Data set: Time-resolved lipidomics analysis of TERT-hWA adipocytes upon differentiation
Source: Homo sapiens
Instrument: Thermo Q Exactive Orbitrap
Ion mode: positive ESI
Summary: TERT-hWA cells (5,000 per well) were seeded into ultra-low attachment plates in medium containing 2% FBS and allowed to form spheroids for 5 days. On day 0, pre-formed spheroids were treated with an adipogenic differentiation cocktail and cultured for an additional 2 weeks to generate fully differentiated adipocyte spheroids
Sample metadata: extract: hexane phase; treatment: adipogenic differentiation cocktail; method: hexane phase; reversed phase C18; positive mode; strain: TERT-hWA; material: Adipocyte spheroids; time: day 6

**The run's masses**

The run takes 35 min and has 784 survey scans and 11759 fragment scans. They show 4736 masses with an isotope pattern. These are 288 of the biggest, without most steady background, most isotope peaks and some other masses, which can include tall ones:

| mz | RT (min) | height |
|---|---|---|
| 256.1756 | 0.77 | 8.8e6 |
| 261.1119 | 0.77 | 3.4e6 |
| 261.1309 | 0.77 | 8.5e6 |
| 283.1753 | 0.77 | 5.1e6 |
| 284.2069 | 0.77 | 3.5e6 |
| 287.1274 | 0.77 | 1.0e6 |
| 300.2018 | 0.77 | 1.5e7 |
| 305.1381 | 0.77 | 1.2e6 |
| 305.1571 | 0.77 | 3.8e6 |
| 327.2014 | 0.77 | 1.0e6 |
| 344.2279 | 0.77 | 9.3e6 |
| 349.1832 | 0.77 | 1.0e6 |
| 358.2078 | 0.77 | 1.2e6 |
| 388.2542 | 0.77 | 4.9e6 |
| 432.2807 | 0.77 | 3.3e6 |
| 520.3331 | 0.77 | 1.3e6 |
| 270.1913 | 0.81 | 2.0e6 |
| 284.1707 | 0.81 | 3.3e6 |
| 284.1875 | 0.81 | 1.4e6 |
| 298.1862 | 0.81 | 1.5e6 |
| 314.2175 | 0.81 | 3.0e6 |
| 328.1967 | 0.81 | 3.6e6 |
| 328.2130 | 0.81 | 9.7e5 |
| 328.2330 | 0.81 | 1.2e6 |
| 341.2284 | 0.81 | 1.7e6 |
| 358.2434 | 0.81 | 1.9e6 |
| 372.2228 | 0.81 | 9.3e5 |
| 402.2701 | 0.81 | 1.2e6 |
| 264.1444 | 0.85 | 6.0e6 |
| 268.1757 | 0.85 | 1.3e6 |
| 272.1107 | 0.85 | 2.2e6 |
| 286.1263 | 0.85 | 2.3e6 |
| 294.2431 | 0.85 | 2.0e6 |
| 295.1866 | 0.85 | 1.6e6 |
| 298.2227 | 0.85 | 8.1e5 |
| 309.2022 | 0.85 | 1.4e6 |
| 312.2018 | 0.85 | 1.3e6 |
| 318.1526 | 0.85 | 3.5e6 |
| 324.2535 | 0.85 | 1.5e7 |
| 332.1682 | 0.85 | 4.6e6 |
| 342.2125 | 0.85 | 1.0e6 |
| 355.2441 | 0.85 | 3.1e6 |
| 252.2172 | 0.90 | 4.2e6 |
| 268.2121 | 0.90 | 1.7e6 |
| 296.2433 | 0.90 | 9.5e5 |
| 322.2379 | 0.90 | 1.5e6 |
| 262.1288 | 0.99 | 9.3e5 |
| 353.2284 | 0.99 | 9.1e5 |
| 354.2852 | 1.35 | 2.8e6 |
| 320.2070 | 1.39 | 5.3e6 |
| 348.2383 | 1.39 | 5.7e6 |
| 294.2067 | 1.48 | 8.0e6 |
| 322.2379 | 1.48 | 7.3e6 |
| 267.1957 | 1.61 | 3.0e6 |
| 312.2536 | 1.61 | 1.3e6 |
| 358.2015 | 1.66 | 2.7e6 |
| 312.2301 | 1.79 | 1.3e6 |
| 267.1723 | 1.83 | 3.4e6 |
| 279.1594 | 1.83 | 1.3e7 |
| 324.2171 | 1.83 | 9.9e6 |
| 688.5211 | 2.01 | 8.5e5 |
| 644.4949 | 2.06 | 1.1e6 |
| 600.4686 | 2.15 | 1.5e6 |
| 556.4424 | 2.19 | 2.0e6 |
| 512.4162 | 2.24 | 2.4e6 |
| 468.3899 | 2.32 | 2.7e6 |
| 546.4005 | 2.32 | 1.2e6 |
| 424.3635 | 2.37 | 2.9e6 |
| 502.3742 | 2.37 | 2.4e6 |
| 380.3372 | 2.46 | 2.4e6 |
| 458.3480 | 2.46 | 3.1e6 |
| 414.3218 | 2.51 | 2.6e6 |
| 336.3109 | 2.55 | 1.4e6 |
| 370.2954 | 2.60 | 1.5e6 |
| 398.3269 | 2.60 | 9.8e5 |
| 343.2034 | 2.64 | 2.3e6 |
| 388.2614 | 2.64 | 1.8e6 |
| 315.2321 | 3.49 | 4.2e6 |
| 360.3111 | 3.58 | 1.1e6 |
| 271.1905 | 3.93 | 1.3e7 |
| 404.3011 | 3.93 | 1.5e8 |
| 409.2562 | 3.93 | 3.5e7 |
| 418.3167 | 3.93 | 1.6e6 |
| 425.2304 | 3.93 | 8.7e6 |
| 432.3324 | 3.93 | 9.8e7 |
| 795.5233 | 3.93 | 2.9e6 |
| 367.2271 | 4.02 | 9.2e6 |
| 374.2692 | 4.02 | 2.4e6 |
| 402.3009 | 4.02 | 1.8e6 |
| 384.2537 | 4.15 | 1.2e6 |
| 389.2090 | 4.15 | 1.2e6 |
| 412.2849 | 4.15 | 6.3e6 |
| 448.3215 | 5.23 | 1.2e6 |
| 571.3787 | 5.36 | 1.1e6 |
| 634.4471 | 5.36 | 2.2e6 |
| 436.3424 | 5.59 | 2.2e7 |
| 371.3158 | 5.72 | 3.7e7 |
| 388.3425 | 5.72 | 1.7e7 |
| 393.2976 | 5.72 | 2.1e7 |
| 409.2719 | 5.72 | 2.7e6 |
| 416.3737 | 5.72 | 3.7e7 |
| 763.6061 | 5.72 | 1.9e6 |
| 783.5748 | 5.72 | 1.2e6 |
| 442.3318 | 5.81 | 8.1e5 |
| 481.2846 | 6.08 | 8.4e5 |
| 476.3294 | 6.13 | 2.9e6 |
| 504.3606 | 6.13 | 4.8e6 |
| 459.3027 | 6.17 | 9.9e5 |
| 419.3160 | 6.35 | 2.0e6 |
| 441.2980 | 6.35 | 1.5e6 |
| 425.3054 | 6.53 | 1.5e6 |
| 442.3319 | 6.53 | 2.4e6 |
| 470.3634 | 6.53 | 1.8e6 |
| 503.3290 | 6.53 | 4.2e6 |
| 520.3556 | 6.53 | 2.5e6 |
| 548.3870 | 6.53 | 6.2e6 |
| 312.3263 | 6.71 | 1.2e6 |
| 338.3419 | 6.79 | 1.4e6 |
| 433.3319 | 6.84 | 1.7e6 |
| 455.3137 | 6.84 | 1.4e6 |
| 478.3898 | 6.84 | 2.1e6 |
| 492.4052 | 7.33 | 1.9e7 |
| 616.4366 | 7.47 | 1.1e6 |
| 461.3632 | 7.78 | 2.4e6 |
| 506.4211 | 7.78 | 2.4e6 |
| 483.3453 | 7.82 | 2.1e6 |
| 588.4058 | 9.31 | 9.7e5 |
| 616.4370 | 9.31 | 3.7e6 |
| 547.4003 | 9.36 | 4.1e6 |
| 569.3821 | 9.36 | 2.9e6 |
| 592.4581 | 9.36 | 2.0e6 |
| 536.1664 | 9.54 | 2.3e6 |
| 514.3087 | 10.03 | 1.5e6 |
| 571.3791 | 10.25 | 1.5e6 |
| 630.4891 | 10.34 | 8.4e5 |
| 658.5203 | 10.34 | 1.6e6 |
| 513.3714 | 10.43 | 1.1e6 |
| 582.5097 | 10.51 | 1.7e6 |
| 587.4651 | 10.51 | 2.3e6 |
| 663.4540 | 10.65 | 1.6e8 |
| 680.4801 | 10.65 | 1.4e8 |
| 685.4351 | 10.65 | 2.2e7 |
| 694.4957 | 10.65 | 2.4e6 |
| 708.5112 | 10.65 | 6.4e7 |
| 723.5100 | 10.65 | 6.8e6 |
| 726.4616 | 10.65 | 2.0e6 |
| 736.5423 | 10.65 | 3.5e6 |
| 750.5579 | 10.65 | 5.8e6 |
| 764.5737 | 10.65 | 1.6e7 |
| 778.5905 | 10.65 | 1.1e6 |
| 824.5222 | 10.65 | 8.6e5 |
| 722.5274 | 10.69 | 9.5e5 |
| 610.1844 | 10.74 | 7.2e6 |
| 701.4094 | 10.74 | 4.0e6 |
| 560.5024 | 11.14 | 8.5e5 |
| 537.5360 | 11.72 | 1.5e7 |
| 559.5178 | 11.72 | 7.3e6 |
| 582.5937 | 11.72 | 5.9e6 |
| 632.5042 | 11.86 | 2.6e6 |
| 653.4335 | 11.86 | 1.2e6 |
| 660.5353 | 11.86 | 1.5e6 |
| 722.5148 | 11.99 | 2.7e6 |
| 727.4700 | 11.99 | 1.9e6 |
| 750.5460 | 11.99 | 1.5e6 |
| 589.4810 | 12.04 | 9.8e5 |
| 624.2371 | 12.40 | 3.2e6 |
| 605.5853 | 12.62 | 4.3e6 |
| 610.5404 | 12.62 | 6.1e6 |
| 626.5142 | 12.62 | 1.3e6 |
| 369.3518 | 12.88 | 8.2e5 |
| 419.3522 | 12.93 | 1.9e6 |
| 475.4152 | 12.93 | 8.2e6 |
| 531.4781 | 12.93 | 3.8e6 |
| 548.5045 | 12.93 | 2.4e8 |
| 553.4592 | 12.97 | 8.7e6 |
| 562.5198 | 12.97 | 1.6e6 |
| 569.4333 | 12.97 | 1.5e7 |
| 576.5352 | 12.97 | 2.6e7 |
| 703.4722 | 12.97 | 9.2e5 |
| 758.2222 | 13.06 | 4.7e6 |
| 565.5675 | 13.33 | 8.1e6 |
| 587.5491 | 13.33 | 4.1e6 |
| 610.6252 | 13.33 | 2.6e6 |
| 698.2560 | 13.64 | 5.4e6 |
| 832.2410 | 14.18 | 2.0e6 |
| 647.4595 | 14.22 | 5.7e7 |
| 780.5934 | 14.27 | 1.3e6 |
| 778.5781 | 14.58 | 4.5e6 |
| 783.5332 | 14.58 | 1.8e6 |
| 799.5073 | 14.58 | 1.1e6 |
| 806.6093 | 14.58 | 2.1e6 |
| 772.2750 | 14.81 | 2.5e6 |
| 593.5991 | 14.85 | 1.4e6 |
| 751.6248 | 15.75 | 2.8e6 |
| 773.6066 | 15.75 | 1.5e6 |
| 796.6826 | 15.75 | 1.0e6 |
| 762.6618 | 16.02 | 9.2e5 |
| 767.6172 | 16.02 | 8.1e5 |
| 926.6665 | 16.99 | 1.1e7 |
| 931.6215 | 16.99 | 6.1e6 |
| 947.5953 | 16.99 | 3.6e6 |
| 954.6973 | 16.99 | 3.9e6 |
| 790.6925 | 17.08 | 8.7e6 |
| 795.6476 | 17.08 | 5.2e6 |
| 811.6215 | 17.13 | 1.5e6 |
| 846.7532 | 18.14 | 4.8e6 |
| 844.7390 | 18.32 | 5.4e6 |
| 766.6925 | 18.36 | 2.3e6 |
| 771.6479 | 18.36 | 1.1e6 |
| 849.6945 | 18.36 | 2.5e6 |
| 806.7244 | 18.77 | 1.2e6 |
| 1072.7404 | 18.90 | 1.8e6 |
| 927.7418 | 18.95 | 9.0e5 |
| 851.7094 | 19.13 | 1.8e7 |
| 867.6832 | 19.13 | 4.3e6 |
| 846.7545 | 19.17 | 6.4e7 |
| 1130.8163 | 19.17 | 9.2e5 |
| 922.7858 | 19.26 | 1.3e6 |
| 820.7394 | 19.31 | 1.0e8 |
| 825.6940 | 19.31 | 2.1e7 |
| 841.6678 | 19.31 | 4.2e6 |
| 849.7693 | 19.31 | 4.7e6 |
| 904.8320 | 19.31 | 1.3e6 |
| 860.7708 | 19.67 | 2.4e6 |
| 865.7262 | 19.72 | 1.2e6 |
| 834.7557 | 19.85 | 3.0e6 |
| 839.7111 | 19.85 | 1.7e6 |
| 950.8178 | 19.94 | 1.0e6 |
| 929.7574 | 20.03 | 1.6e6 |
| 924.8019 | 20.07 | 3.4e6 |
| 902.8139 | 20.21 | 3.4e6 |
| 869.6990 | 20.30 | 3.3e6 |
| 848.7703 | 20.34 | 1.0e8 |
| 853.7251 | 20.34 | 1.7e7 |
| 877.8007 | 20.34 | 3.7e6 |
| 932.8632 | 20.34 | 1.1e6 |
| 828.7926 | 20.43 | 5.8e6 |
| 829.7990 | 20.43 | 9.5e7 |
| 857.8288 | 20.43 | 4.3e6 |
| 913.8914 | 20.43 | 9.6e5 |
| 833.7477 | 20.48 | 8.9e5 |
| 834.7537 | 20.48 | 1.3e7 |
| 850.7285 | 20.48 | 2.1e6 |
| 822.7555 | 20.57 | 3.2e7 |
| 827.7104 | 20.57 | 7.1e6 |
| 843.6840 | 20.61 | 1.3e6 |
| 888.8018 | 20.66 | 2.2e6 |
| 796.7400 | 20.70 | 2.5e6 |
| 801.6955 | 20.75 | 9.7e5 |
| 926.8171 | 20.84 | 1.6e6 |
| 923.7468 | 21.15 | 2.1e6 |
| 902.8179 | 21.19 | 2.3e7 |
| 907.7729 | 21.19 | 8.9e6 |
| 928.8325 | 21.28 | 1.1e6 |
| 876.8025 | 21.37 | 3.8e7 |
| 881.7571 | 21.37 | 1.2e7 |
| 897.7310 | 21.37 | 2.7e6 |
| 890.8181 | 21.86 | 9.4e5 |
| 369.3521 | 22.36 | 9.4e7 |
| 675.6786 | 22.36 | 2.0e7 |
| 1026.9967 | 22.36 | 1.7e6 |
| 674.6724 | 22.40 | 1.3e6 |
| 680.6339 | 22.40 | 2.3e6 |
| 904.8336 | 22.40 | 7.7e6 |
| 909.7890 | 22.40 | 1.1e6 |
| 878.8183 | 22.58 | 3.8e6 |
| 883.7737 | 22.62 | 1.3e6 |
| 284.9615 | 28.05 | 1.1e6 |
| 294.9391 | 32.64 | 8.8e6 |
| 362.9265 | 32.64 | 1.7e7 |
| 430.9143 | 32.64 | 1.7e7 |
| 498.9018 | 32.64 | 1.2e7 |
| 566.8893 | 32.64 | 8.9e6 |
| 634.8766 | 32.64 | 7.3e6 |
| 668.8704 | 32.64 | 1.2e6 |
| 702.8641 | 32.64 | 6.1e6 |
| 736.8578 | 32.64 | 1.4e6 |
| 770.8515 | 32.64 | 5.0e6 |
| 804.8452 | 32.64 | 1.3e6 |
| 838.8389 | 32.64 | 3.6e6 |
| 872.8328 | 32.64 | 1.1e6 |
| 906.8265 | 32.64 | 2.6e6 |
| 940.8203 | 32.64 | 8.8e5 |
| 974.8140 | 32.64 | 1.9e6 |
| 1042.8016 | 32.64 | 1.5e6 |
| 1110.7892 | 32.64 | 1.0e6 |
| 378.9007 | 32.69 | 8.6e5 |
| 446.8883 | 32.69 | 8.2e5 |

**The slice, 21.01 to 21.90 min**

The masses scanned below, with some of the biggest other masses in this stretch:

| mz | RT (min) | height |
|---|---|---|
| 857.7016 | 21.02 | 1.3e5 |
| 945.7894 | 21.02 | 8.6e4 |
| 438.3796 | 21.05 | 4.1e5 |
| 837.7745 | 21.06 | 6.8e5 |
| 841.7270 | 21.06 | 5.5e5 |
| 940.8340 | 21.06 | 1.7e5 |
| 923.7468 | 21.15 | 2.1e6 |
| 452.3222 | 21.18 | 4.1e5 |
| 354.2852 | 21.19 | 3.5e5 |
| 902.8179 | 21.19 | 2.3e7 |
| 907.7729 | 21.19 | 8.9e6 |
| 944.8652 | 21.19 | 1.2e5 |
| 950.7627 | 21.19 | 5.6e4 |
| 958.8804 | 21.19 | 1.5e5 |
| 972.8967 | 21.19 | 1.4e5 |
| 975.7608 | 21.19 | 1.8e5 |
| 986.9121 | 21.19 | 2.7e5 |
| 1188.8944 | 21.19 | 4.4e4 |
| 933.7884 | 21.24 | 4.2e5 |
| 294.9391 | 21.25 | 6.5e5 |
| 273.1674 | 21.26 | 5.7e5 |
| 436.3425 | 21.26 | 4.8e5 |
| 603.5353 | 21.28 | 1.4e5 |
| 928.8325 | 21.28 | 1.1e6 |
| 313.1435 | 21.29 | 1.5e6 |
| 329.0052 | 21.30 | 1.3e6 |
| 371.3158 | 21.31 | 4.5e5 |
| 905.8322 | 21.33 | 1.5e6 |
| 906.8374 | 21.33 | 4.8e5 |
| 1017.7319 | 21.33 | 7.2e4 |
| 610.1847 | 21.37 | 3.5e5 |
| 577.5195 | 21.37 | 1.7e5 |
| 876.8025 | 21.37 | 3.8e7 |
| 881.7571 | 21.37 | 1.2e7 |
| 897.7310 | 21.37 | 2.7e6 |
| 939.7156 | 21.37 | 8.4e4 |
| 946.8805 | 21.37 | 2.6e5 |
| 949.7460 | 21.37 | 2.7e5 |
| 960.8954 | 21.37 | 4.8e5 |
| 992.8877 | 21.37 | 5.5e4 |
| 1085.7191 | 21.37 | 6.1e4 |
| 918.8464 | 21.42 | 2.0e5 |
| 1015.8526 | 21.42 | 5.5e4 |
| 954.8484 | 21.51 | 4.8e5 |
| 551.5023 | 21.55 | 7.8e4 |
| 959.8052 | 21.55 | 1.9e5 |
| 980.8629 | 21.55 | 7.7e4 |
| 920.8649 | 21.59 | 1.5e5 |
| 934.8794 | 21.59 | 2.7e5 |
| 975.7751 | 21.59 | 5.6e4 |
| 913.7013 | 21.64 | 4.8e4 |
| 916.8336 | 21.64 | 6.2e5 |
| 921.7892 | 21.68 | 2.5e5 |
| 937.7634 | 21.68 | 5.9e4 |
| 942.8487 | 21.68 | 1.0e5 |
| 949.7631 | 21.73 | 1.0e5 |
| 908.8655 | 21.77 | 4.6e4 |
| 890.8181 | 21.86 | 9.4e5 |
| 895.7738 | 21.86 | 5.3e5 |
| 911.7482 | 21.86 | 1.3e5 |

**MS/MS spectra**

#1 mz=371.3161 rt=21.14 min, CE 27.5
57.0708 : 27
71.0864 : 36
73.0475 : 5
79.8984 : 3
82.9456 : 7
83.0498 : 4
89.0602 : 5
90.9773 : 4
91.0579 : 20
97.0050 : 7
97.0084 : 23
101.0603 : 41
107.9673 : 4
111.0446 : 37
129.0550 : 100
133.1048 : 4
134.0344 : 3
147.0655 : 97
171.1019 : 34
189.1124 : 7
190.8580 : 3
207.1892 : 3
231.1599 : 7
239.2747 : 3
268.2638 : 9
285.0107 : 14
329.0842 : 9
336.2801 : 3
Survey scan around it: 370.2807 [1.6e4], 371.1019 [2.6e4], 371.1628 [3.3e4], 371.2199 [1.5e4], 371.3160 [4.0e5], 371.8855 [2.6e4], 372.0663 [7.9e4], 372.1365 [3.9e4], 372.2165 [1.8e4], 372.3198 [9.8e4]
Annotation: Likely Di(2-ethylhexyl) adipate, CCCCC(CC)COC(=O)CCCCC(=O)OCC(CC)CCCC (C22H42O4, [M+H]+). (p = 0.86). Likely class: Fatty Acyls.
Annotated peaks:
- 231.1599 = C12H23O4+
- 189.1124 = C9H17O4+
- 171.1019 = C9H15O3+
- 147.0655 = C6H11O4+
- 129.0550 = C6H9O3+
- 111.0446 = C6H7O2+
- 101.0603 = C5H9O2+
- 71.0864 = C5H11+
- 57.0708 = C4H9+ (*CCCC)
Structure candidates for C22H42O4 [M+H]+, most likely first:
- Di(2-ethylhexyl) adipate, CCCCC(CC)COC(=O)CCCCC(=O)OCC(CC)CCCC 0.86
- other 0.14

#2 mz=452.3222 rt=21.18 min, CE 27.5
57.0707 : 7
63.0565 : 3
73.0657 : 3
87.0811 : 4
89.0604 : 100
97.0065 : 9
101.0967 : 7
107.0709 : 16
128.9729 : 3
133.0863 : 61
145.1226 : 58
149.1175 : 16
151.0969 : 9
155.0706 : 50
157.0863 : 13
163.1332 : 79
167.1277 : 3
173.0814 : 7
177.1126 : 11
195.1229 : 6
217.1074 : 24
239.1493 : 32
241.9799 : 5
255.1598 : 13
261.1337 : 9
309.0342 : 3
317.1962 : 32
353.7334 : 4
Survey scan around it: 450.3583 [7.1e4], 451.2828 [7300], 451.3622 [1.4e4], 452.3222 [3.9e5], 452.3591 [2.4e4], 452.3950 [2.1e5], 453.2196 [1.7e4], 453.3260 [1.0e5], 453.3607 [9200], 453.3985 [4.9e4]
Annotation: Likely Bis[2-(2-butoxyethoxy)ethyl] hexandioate, CCCCOCCOCCOC(=O)CCCCC(=O)OCCOCCOCCCC (C22H42O8, [M+NH4]+). (p = 0.72).
Annotated peaks:
- 239.1493 = C10H23O6+
- 217.1074 = C10H17O5+
- 195.1229 = C8H19O5+
- 177.1126 = C8H17O4+
- 173.0814 = C8H13O4+
- 163.1332 = C8H19O3+ (*OCCOCCOCCCC)
- 157.0863 = C8H13O3+
- 155.0706 = C8H11O3+
- 151.0969 = C6H15O4+
- 149.1175 = C7H17O3+
- 145.1226 = C8H17O2+ (*CCOCCOCCCC)
- 133.0863 = C6H13O3+
- 107.0709 = C4H11O3+
- 101.0967 = C6H13O+ (*CCOCCCC)
- 89.0604 = C4H9O2+
- 57.0707 = C4H9+ (*CCCC)
Structure candidates for C22H42O8 [M+NH4]+, most likely first:
- Bis[2-(2-butoxyethoxy)ethyl] hexandioate, CCCCOCCOCCOC(=O)CCCCC(=O)OCCOCCOCCCC 0.72
- other 0.28

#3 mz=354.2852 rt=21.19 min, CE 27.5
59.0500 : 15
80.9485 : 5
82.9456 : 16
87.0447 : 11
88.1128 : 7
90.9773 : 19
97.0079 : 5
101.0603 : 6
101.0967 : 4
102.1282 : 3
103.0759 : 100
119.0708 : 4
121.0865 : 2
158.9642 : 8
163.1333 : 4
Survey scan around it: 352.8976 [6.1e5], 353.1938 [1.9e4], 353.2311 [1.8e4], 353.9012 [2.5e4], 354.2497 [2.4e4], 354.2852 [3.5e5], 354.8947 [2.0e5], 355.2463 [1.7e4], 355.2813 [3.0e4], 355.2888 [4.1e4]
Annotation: [M+NH4]+ of C17H36O6; best candidate, uncertain: CCCCOCCOCCOCOCCOCCOCCCC. (p = 0.61).
Annotated peaks:
- 163.1333 = C8H19O3+
- 119.0708 = C5H11O3+
- 103.0759 = C5H11O2+
- 101.0967 = C6H13O+
- 101.0603 = C5H9O2+
- 87.0447 = C4H7O2+
- 59.0500 = C3H7O+
Structure candidates for C17H36O6 [M+NH4]+, most likely first:
- CCCCOCCOCCOCOCCOCCOCCCC 0.61
- other 0.39

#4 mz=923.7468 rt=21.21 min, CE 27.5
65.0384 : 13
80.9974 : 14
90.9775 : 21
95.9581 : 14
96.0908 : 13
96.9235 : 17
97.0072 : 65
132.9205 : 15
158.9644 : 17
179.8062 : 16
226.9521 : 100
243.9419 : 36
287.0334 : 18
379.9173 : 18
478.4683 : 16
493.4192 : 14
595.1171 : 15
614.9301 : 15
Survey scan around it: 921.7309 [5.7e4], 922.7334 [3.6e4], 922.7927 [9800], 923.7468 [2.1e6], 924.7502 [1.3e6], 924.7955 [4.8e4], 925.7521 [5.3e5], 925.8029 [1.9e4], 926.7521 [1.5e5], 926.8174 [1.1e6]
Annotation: Ion formula C57H104KO6+; adduct and structure open. Another ion of the same compound would help confirm this. Some main peaks are unassigned, so the spectrum may be mixed.

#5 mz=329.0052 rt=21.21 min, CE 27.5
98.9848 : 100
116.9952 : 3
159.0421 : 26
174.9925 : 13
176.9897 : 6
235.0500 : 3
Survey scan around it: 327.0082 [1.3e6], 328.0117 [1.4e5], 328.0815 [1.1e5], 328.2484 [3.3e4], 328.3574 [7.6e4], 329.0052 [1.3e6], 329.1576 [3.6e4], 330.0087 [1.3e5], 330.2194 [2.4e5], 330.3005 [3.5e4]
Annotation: Best ion formula, uncertain: C9H19Cl3O4P+. The selected precursor is its M+2 isotope peak.

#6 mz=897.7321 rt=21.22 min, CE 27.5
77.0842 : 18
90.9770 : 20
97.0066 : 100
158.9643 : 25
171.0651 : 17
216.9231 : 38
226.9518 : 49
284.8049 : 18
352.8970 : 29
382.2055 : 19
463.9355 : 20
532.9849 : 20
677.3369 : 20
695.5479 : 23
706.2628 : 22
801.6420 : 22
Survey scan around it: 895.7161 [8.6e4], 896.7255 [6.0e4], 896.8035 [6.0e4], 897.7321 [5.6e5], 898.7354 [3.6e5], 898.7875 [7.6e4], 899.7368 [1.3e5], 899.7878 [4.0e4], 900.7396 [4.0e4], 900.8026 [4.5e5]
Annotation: Ion formula C55H102KO6+; adduct and structure open. Another ion of the same compound would help confirm this. Some main peaks are unassigned, so the spectrum may be mixed.

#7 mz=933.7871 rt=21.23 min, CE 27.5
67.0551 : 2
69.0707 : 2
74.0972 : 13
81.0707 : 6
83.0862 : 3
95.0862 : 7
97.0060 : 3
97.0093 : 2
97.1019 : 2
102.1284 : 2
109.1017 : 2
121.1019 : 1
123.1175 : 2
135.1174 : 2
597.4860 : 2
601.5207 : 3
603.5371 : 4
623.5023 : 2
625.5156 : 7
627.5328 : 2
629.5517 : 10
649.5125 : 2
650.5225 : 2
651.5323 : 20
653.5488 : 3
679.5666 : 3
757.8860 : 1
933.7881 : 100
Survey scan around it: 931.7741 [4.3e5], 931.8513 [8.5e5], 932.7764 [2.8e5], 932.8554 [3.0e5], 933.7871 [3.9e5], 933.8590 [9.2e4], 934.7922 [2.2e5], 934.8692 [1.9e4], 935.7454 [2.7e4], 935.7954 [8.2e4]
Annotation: Ion formula C59H106NaO6+; adduct and structure open. (p = 0.98). Likely class: Glycerolipids. Another ion of the same compound would help confirm this.
Annotated peaks:
- 933.7881 = C59H106NaO6+ (precursor)
- 653.5488 = C41H74NaO4+
- 627.5328 = C39H72NaO4+
- 623.5023 = C39H68NaO4+
- 603.5371 = C39H71O4+
- 597.4860 = C37H66NaO4+
- 135.1174 = C10H15+
- 123.1175 = C9H15+
- 121.1019 = C9H13+
- 109.1017 = C8H13+
- 97.1019 = C7H13+
- 95.0862 = C7H11+
- 83.0862 = C6H11+
- 81.0707 = C6H9+
- 69.0707 = C5H9+
- 67.0551 = C5H7+

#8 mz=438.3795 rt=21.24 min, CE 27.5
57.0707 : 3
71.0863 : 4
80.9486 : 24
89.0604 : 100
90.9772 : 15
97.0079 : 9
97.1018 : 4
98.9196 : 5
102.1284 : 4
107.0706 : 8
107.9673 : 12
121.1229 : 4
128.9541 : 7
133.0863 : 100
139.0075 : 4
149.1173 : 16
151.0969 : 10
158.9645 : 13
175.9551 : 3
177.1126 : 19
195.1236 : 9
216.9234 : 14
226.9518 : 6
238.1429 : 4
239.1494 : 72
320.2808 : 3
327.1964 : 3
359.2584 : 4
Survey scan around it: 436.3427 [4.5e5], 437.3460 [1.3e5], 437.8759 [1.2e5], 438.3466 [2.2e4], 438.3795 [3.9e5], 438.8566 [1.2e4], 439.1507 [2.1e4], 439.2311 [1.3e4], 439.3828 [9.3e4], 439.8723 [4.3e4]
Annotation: Likely formula C23H48O6 ([M+NH4]+, ion C23H52NO6+). (p = 0.90). Likely class: Organooxygen compounds.
Annotated peaks:
- 239.1494 = C10H23O6+
- 195.1236 = C8H19O5+
- 151.0969 = C6H15O4+
- 149.1173 = C7H17O3+
- 107.0706 = C4H11O3+
- 71.0863 = C5H11+

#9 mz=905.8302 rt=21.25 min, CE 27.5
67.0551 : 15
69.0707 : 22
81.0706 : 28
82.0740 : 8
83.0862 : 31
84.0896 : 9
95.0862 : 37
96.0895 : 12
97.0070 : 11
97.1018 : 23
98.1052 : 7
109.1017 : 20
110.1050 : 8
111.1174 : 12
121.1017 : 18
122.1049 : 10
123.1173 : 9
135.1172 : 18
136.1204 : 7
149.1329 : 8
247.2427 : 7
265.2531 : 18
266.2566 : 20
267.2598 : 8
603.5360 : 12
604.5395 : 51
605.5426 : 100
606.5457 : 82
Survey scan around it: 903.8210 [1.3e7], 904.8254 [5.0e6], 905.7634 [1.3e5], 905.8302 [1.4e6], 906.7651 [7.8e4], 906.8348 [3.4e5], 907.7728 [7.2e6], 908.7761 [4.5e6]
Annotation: Ion formula C56H109N2O6+; adduct and structure open. Another ion of the same compound would help confirm this. (p = 0.97).
Annotated peaks:
- 603.5360 = C39H71O4+
- 265.2531 = C18H33O+
- 247.2427 = C18H31+
- 149.1329 = C11H17+
- 135.1172 = C10H15+
- 123.1173 = C9H15+
- 121.1017 = C9H13+
- 111.1174 = C8H15+
- 109.1017 = C8H13+
- 97.1018 = C7H13+
- 95.0862 = C7H11+
- 83.0862 = C6H11+
- 81.0706 = C6H9+
- 69.0707 = C5H9+
- 67.0551 = C5H7+

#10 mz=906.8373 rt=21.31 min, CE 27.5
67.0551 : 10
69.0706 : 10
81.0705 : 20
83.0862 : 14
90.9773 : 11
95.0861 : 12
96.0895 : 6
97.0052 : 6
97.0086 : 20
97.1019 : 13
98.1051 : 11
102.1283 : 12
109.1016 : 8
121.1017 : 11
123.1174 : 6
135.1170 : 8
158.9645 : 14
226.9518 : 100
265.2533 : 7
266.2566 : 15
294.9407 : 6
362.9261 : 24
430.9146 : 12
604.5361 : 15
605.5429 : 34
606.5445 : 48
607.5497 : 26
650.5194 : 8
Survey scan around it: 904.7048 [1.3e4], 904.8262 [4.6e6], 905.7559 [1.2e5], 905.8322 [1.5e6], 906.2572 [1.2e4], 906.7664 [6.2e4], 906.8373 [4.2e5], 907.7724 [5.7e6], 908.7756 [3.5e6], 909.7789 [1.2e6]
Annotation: Best ion formula, uncertain: C57H110NO6+. The selected precursor is its M+2 isotope peak.

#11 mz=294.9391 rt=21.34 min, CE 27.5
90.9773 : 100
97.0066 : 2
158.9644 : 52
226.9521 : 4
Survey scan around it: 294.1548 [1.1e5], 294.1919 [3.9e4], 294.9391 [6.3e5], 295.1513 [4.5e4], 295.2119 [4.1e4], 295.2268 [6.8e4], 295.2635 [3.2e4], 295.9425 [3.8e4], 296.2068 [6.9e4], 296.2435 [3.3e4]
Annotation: Reads as salt cluster ion. (p = 0.80)

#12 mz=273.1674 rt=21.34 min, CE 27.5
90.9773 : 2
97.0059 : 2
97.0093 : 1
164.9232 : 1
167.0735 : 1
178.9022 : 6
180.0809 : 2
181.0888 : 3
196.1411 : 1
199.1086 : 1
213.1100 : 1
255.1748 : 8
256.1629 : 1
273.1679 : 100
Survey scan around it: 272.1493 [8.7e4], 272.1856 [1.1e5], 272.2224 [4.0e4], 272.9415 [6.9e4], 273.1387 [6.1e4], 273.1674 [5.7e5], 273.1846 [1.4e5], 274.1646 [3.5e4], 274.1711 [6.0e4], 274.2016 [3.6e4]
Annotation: Ion formula C12H26NaO5+; adduct and structure open. Another ion of the same compound would help confirm this.

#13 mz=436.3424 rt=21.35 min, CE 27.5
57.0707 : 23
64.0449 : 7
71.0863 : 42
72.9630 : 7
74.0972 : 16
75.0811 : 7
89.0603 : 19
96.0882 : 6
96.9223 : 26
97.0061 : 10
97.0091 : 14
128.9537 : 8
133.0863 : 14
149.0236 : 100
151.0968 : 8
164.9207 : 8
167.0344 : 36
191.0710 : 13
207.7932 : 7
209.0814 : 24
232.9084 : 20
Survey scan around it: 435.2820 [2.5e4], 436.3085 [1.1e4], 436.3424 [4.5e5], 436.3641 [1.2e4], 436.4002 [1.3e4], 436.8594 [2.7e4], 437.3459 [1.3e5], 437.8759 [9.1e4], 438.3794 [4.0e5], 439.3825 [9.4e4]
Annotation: Tentatively Diisononyl phthalate, CC(C)CCCCCCOC(=O)c1ccccc1C(=O)OCCCCCCC(C)C or a related isomer (C26H42O4, [M+NH4]+). (p = 0.56). Likely class: Benzene and substituted derivatives.
Annotated peaks:
- 209.0814 = C11H13O4+
- 191.0710 = C11H11O3+
- 167.0344 = C8H7O4+
- 151.0968 = C6H15O4+
- 149.0236 = C8H5O3+
- 75.0811 = C4H11O+
- 71.0863 = C5H11+
- 57.0707 = C4H9+
Structure candidates for C26H42O4 [M+NH4]+, most likely first:
- Diisononyl phthalate, CC(C)CCCCCCOC(=O)c1ccccc1C(=O)OCCCCCCC(C)C 0.33
- Dinonyl phthalate, CCCCCCCCCOC(=O)c1ccccc1C(=O)OCCCCCCCCC 0.05
- Octyl decyl phthalate, CCCCCCCCCCOC(=O)c1ccccc1C(=O)OCCCCCCCC 0.04
- CCCCCCCCCCOC(=O)c1ccccc1C(=O)OC(C)CCCC(C)C 0.03
- other 0.55

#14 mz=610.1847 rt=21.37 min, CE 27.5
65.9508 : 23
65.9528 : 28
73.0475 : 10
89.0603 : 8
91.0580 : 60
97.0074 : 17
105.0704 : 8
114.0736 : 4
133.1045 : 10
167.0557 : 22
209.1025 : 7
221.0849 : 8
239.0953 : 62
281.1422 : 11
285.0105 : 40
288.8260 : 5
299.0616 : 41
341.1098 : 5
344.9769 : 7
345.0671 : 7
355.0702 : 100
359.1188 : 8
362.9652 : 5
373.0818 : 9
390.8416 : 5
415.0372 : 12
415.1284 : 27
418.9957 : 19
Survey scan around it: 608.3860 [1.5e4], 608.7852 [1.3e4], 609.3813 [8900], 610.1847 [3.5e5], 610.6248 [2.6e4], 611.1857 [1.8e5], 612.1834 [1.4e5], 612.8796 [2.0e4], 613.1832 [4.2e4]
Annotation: Reads as siloxane background ion. (p = 0.95)

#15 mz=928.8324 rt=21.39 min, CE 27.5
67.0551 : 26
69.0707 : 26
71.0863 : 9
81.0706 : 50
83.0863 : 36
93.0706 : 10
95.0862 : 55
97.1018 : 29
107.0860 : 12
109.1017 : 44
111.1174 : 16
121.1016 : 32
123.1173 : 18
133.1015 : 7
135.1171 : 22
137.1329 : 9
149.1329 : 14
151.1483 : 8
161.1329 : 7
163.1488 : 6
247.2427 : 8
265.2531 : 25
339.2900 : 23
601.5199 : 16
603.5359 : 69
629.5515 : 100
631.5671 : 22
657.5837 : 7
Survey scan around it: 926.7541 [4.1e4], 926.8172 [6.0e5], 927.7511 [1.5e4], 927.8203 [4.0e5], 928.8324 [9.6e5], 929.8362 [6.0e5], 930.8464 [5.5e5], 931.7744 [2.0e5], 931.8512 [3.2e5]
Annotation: triacylglycerol; TG 56:4; C59H106O6; [M+NH4]+.
Annotated peaks:
- 657.5837 = C43H77O4+
- 631.5671 = C41H75O4+
- 629.5515 = C41H73O4+
- 603.5359 = C39H71O4+
- 601.5199 = C39H69O4+
- 339.2900 = C21H39O3+
- 265.2531 = C18H33O+
- 247.2427 = C18H31+
- 163.1488 = C12H19+
- 161.1329 = C12H17+
- 151.1483 = C11H19+
- 149.1329 = C11H17+
- 137.1329 = C10H17+
- 135.1171 = C10H15+
- 133.1015 = C10H13+
- 123.1173 = C9H15+
- 121.1016 = C9H13+
- 111.1174 = C8H15+
- 109.1017 = C8H13+
- 107.0860 = C8H11+
- 97.1018 = C7H13+
- 95.0862 = C7H11+
- 93.0706 = C7H9+
- 83.0863 = C6H11+
- 81.0706 = C6H9+
- 71.0863 = C5H11+
- 69.0707 = C5H9+
- 67.0551 = C5H7+

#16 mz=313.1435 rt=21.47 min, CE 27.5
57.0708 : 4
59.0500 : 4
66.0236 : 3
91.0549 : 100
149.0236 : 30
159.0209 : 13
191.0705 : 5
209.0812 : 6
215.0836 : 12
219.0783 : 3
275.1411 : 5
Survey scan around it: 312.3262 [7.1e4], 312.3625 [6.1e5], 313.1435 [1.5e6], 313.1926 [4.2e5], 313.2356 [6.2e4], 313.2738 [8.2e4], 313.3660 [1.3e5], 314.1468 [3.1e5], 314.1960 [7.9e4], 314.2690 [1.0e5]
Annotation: [M+H]+ of C19H20O4; probably Benzyl butyl phthalate, CCCCOC(=O)c1ccccc1C(=O)OCc1ccccc1 or a near isomer. (p = 0.83). Likely class: Benzene and substituted derivatives.
Annotated peaks:
- 209.0812 = C11H13O4+
- 191.0705 = C11H11O3+
- 149.0236 = C8H5O3+
- 91.0549 = C7H7+
- 59.0500 = C3H7O+

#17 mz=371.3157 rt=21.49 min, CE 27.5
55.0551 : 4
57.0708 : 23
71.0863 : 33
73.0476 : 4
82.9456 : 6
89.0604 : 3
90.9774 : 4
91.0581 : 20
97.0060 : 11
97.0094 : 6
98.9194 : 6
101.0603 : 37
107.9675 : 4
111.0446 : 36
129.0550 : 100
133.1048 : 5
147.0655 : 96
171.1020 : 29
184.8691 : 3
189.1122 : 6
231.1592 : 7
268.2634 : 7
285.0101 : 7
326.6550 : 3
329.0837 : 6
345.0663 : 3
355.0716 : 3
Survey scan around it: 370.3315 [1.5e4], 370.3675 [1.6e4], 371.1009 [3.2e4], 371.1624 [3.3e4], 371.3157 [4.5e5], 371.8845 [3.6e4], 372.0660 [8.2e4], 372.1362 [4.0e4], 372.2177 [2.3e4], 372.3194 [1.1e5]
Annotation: Likely Di(2-ethylhexyl) adipate, CCCCC(CC)COC(=O)CCCCC(=O)OCC(CC)CCCC (C22H42O4, [M+H]+). (p = 0.85). Likely class: Fatty Acyls.
Annotated peaks:
- 231.1592 = C12H23O4+
- 189.1122 = C9H17O4+
- 171.1020 = C9H15O3+
- 147.0655 = C6H11O4+
- 129.0550 = C6H9O3+
- 111.0446 = C6H7O2+
- 101.0603 = C5H9O2+
- 71.0863 = C5H11+
- 57.0708 = C4H9+ (*CCCC)
Structure candidates for C22H42O4 [M+H]+, most likely first:
- Di(2-ethylhexyl) adipate, CCCCC(CC)COC(=O)CCCCC(=O)OCC(CC)CCCC 0.85
- other 0.15

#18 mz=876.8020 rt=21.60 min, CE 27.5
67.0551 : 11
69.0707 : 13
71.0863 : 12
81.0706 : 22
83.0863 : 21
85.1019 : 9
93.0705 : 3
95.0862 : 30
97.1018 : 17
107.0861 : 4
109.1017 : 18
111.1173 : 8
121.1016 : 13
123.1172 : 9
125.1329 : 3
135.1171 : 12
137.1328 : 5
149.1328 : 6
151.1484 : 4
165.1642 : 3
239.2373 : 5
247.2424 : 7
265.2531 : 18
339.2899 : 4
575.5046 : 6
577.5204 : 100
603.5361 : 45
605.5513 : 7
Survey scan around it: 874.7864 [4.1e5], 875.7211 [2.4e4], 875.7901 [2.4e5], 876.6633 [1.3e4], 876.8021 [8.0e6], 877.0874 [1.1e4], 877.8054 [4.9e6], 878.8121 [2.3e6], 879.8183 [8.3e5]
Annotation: This mass peaks at the same time as that of scan 6, and the two masses fit one molecule, C55H102O6, as [M+K]+ there and [M+NH4]+ here. [M+NH4]+ of TG 52:2, C55H102O6 (rule-based lipid annotation).
Annotated peaks:
- 605.5513 = C39H73O4+
- 603.5361 = C39H71O4+
- 577.5204 = C37H69O4+
- 575.5046 = C37H67O4+
- 339.2899 = C21H39O3+
- 265.2531 = C18H33O+
- 247.2424 = C18H31+
- 239.2373 = C16H31O+
- 149.1328 = C11H17+
- 137.1328 = C10H17+
- 135.1171 = C10H15+
- 123.1172 = C9H15+
- 121.1016 = C9H13+
- 111.1173 = C8H15+
- 109.1017 = C8H13+
- 97.1018 = C7H13+
- 95.0862 = C7H11+
- 85.1019 = C6H13+
- 83.0863 = C6H11+
- 81.0706 = C6H9+
- 71.0863 = C5H11+
- 69.0707 = C5H9+
- 67.0551 = C5H7+

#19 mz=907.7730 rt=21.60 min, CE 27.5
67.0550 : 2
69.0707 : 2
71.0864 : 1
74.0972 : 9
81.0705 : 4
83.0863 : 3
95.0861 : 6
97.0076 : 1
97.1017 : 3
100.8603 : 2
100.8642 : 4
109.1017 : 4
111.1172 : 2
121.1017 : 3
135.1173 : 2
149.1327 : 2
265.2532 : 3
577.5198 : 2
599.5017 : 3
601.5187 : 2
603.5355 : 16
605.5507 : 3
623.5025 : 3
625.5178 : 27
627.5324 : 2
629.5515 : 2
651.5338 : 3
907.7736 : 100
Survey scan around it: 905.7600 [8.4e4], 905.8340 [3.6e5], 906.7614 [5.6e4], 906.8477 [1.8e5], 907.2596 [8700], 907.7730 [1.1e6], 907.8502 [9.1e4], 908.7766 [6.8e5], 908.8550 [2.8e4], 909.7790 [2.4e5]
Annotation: This mass peaks at the same time as that of scan 4, and the two masses fit one molecule, C57H104O6, as [M+K]+ there and [M+Na]+ here. That would make the ion C57H104NaO6+.
Annotated peaks:
- 907.7736 = C57H104NaO6+ (precursor)
- 651.5338 = C41H72NaO4+
- 625.5178 = C39H70NaO4+
- 623.5025 = C39H68NaO4+
- 605.5507 = C37H74NaO4+
- 601.5187 = C37H70NaO4+
- 599.5017 = C37H68NaO4+
- 265.2532 = C18H33O+
- 149.1327 = C11H17+
- 135.1173 = C10H15+
- 121.1017 = C9H13+
- 111.1172 = C8H15+
- 109.1017 = C8H13+
- 97.1017 = C7H13+
- 95.0861 = C7H11+
- 83.0863 = C6H11+
- 81.0705 = C6H9+
- 71.0864 = C5H11+
- 69.0707 = C5H9+
- 67.0550 = C5H7+

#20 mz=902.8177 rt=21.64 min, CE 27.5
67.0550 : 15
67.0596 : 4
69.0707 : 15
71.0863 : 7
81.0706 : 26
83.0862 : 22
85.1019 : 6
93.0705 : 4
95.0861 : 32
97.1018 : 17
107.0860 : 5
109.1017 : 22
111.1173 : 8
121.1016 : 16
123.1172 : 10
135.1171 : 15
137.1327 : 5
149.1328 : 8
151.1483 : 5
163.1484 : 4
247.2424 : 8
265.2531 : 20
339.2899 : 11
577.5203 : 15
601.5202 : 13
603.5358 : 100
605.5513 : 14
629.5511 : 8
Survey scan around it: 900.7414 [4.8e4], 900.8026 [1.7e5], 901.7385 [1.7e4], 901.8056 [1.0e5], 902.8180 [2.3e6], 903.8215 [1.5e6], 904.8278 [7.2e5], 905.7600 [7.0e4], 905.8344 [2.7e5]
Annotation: Elutes with scan 19, and the two masses fit one molecule, C57H104O6, as [M+Na]+ there and [M+NH4]+ here. [M+NH4]+ of TG 54:3, C57H104O6 (rule-based lipid annotation).
Annotated peaks:
- 629.5511 = C41H73O4+
- 605.5513 = C39H73O4+
- 603.5358 = C39H71O4+
- 601.5202 = C39H69O4+
- 577.5203 = C37H69O4+
- 339.2899 = C21H39O3+
- 265.2531 = C18H33O+
- 247.2424 = C18H31+
- 163.1484 = C12H19+
- 151.1483 = C11H19+
- 149.1328 = C11H17+
- 137.1327 = C10H17+
- 135.1171 = C10H15+
- 123.1172 = C9H15+
- 121.1016 = C9H13+
- 111.1173 = C8H15+
- 109.1017 = C8H13+
- 107.0860 = C8H11+
- 97.1018 = C7H13+
- 95.0861 = C7H11+
- 93.0705 = C7H9+
- 85.1019 = C6H13+
- 83.0862 = C6H11+
- 81.0706 = C6H9+
- 71.0863 = C5H11+
- 69.0707 = C5H9+
- 67.0550 = C5H7+

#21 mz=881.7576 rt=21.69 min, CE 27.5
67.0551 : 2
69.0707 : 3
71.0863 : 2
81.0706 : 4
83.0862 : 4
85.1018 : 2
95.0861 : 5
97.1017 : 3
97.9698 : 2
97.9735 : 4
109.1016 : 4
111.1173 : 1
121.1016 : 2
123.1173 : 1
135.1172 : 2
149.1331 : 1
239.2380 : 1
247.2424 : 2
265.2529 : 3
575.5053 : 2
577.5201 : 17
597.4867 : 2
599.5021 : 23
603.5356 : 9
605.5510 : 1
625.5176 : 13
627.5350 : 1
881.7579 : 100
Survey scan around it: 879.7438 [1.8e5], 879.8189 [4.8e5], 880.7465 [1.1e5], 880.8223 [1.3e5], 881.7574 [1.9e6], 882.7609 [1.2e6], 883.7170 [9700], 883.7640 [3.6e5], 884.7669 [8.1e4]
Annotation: Elutes with scan 18, and the two masses fit one molecule, C55H102O6, as [M+NH4]+ there and [M+Na]+ here. So this ion is probably C55H102NaO6+.
Annotated peaks:
- 881.7579 = C55H102NaO6+ (precursor)
- 627.5350 = C39H72NaO4+
- 625.5176 = C39H70NaO4+
- 599.5021 = C37H68NaO4+
- 597.4867 = C37H66NaO4+
- 265.2529 = C18H33O+
- 247.2424 = C18H31+
- 239.2380 = C16H31O+
- 149.1331 = C11H17+
- 135.1172 = C10H15+
- 123.1173 = C9H15+
- 121.1016 = C9H13+
- 111.1173 = C8H15+
- 109.1016 = C8H13+
- 97.1017 = C7H13+
- 95.0861 = C7H11+
- 85.1018 = C6H13+
- 83.0862 = C6H11+
- 81.0706 = C6H9+
- 71.0863 = C5H11+
- 69.0707 = C5H9+
- 67.0551 = C5H7+

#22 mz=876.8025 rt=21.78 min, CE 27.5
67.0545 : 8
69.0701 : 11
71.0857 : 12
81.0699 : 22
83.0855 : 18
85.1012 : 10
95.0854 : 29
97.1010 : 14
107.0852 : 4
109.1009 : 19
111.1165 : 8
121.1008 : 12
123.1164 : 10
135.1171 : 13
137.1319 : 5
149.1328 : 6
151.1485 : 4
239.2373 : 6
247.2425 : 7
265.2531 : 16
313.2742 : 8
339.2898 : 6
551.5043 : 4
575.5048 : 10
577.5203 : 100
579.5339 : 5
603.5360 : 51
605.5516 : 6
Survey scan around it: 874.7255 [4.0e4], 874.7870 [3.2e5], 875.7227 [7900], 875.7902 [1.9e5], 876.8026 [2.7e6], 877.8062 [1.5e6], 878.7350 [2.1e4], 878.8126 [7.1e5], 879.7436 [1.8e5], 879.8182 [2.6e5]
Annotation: This mass peaks at the same time as that of scan 6, and the two masses fit one molecule, C55H102O6, as [M+K]+ there and [M+NH4]+ here. Lipid: TG 52:2 (C55H102O6, [M+NH4]+).
Annotated peaks:
- 605.5516 = C39H73O4+
- 603.5360 = C39H71O4+
- 577.5203 = C37H69O4+
- 575.5048 = C37H67O4+
- 551.5043 = C35H67O4+
- 339.2898 = C21H39O3+
- 313.2742 = C19H37O3+
- 265.2531 = C18H33O+
- 247.2425 = C18H31+
- 239.2373 = C16H31O+
- 149.1328 = C11H17+
- 135.1171 = C10H15+
- 123.1164 = C9H15+
- 121.1008 = C9H13+
- 111.1165 = C8H15+
- 109.1009 = C8H13+
- 97.1010 = C7H13+
- 95.0854 = C7H11+
- 85.1012 = C6H13+
- 83.0855 = C6H11+
- 81.0699 = C6H9+
- 71.0857 = C5H11+
- 69.0701 = C5H9+
- 67.0545 = C5H7+

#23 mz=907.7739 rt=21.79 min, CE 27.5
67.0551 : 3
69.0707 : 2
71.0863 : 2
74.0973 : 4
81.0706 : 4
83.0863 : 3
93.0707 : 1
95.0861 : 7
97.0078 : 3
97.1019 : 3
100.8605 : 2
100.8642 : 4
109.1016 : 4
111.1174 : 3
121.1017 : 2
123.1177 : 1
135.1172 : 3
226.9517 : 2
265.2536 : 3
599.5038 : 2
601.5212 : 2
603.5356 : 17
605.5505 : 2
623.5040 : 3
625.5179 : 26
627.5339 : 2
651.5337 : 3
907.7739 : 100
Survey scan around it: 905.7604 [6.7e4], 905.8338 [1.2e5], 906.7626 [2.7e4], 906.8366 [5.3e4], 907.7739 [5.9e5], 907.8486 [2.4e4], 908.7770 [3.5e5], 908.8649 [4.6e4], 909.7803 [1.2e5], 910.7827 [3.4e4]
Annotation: Elutes with scan 20, and the two masses fit one molecule, C57H104O6, as [M+NH4]+ there and [M+Na]+ here. So this ion is probably C57H104NaO6+.
Annotated peaks:
- 907.7739 = C57H104NaO6+ (precursor)
- 651.5337 = C41H72NaO4+
- 627.5339 = C39H72NaO4+
- 625.5179 = C39H70NaO4+
- 623.5040 = C39H68NaO4+
- 605.5505 = C37H74NaO4+
- 601.5212 = C39H69O4+
- 599.5038 = C37H68NaO4+
- 265.2536 = C18H33O+
- 135.1172 = C10H15+
- 123.1177 = C9H15+
- 121.1017 = C9H13+
- 111.1174 = C8H15+
- 109.1016 = C8H13+
- 97.1019 = C7H13+
- 95.0861 = C7H11+
- 93.0707 = C7H9+
- 83.0863 = C6H11+
- 81.0706 = C6H9+
- 71.0863 = C5H11+
- 69.0707 = C5H9+
- 67.0551 = C5H7+

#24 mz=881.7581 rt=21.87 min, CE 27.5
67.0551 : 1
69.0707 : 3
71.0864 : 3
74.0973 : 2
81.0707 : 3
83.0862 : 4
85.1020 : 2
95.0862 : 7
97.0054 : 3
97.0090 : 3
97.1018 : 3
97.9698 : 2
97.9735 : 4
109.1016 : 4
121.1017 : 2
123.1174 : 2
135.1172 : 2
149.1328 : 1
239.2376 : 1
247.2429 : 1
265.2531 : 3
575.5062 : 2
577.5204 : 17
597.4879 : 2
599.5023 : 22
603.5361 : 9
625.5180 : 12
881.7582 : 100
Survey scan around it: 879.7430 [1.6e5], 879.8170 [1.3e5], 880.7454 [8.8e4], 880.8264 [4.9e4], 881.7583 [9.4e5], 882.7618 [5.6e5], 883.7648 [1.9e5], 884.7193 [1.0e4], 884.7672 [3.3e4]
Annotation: This mass peaks at the same time as that of scan 18, and the two masses fit one molecule, C55H102O6, as [M+NH4]+ there and [M+Na]+ here. The ion is then C55H102NaO6+.
Annotated peaks:
- 881.7582 = C55H102NaO6+ (precursor)
- 625.5180 = C39H70NaO4+
- 599.5023 = C37H68NaO4+
- 597.4879 = C37H66NaO4+
- 575.5062 = C37H67O4+
- 265.2531 = C18H33O+
- 247.2429 = C18H31+
- 239.2376 = C16H31O+
- 149.1328 = C11H17+
- 135.1172 = C10H15+
- 123.1174 = C9H15+
- 121.1017 = C9H13+
- 109.1016 = C8H13+
- 97.1018 = C7H13+
- 95.0862 = C7H11+
- 85.1020 = C6H13+
- 83.0862 = C6H11+
- 81.0707 = C6H9+
- 71.0864 = C5H11+
- 69.0707 = C5H9+
- 67.0551 = C5H7+

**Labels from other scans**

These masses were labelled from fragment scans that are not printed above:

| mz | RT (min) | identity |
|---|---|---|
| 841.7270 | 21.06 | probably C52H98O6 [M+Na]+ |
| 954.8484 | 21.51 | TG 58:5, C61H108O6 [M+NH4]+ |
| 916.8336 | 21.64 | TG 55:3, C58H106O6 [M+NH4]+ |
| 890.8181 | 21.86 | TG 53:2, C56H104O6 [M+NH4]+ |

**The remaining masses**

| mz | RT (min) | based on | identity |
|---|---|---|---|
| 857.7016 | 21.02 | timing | probably [M+K]+ of the molecule that gives 841.7270 (C52H98O6) |
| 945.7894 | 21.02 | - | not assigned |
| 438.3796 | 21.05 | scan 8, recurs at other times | probably C23H48O6 [M+NH4]+ (perhaps background, or a peak's tail) |
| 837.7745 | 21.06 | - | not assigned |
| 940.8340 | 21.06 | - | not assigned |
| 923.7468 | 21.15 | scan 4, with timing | probably [M+K]+ of the molecule that gives 902.8179 (TG 54:3) |
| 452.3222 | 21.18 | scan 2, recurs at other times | likely Bis[2-(2-butoxyethoxy)ethyl] hexandioate, C22H42O8 [M+NH4]+, usually a lab contaminant (perhaps background, or a peak's tail) |
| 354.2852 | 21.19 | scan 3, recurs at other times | tentatively CCCCOCCOCCOCOCCOCCOCCCC, C17H36O6 [M+NH4]+, usually a lab contaminant (perhaps background, or a peak's tail) |
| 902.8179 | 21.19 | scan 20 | TG 54:3, C57H104O6 [M+NH4]+ |
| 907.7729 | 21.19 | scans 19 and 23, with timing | probably [M+Na]+ of the molecule that gives 902.8179 (TG 54:3) |
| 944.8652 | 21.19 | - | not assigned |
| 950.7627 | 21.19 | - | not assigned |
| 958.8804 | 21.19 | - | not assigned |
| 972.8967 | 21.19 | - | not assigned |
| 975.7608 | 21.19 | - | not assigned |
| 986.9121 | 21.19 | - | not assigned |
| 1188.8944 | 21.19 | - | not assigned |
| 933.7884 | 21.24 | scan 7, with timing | probably [M+Na]+ of the molecule that gives 928.8325 (TG 56:4) |
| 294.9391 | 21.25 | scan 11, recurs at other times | probably a salt cluster ion (perhaps background, or a peak's tail) |
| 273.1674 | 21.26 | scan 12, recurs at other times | probably C12H26NaO5+ (perhaps background, or a peak's tail) |
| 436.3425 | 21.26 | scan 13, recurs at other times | tentatively Diisononyl phthalate or an isomer, C26H42O4 [M+NH4]+, usually a lab contaminant (perhaps background, or a peak's tail) |
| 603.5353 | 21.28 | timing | probably an in-source fragment of the molecule that gives 902.8179 (TG 54:3) |
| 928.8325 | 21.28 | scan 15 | TG 56:4, C59H106O6 [M+NH4]+ |
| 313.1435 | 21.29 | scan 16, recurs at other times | likely Benzyl butyl phthalate or an isomer, C19H20O4 [M+H]+, usually a lab contaminant (perhaps background, or a peak's tail) |
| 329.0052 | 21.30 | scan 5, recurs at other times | perhaps an isotope peak of C9H19Cl3O4P+ (perhaps background, or a peak's tail) |
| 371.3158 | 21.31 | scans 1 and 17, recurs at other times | likely Di(2-ethylhexyl) adipate, C22H42O4 [M+H]+, usually a lab contaminant (perhaps background, or a peak's tail) |
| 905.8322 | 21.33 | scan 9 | probably C56H109N2O6+ |
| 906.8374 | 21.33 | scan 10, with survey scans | probably an isotope peak of 902.8179 |
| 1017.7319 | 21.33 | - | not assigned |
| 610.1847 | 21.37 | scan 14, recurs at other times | probably a siloxane background ion (perhaps background, or a peak's tail) |
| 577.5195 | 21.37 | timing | probably an in-source fragment of the molecule that gives 876.8025 (TG 52:2) |
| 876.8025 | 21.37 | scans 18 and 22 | TG 52:2, C55H102O6 [M+NH4]+ |
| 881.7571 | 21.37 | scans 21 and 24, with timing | probably [M+Na]+ of the molecule that gives 876.8025 (TG 52:2) |
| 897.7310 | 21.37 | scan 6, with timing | probably [M+K]+ of the molecule that gives 876.8025 (TG 52:2) |
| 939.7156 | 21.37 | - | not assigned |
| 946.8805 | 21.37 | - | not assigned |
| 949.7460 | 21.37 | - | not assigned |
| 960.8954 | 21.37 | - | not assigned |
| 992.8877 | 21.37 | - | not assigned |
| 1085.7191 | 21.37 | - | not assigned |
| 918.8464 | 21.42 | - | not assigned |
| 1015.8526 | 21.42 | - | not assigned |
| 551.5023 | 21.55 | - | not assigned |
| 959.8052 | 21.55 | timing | probably [M+Na]+ of the molecule that gives 954.8484 (TG 58:5) |
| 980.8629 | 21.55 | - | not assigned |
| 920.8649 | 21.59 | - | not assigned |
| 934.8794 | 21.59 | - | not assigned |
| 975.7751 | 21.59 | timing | probably [M+K]+ of the molecule that gives 954.8484 (TG 58:5) |
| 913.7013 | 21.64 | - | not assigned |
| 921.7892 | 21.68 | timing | probably [M+Na]+ of the molecule that gives 916.8336 (TG 55:3) |
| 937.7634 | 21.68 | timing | probably [M+K]+ of the molecule that gives 916.8336 (TG 55:3) |
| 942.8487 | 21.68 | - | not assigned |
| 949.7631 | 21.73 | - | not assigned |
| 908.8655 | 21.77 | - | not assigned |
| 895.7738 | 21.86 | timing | probably [M+Na]+ of the molecule that gives 890.8181 (TG 53:2) |
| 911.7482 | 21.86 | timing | probably [M+K]+ of the molecule that gives 890.8181 (TG 53:2) |

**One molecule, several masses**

- At 21.06 min, 2 masses probably come from one molecule, C52H98O6: 841.7270 [M+Na]+ and 857.7016 [M+K]+.
- At 21.19 min, 4 masses probably come from one molecule, TG 54:3 (C57H104O6): 902.8179 [M+NH4]+, 907.7729 [M+Na]+, 923.7468 [M+K]+ and 603.5353 fragment.
- At 21.28 min, 2 masses probably come from one molecule, TG 56:4 (C59H106O6): 928.8325 [M+NH4]+ and 933.7884 [M+Na]+.
- At 21.37 min, 4 masses probably come from one molecule, TG 52:2 (C55H102O6): 876.8025 [M+NH4]+, 881.7571 [M+Na]+, 897.7310 [M+K]+ and 577.5195 fragment.
- At 21.51 min, 3 masses probably come from one molecule, TG 58:5 (C61H108O6): 954.8484 [M+NH4]+, 959.8052 [M+Na]+ and 975.7751 [M+K]+.
- At 21.64 min, 3 masses probably come from one molecule, TG 55:3 (C58H106O6): 916.8336 [M+NH4]+, 921.7892 [M+Na]+ and 937.7634 [M+K]+.
- At 21.86 min, 3 masses probably come from one molecule, TG 53:2 (C56H104O6): 890.8181 [M+NH4]+, 895.7738 [M+Na]+ and 911.7482 [M+K]+.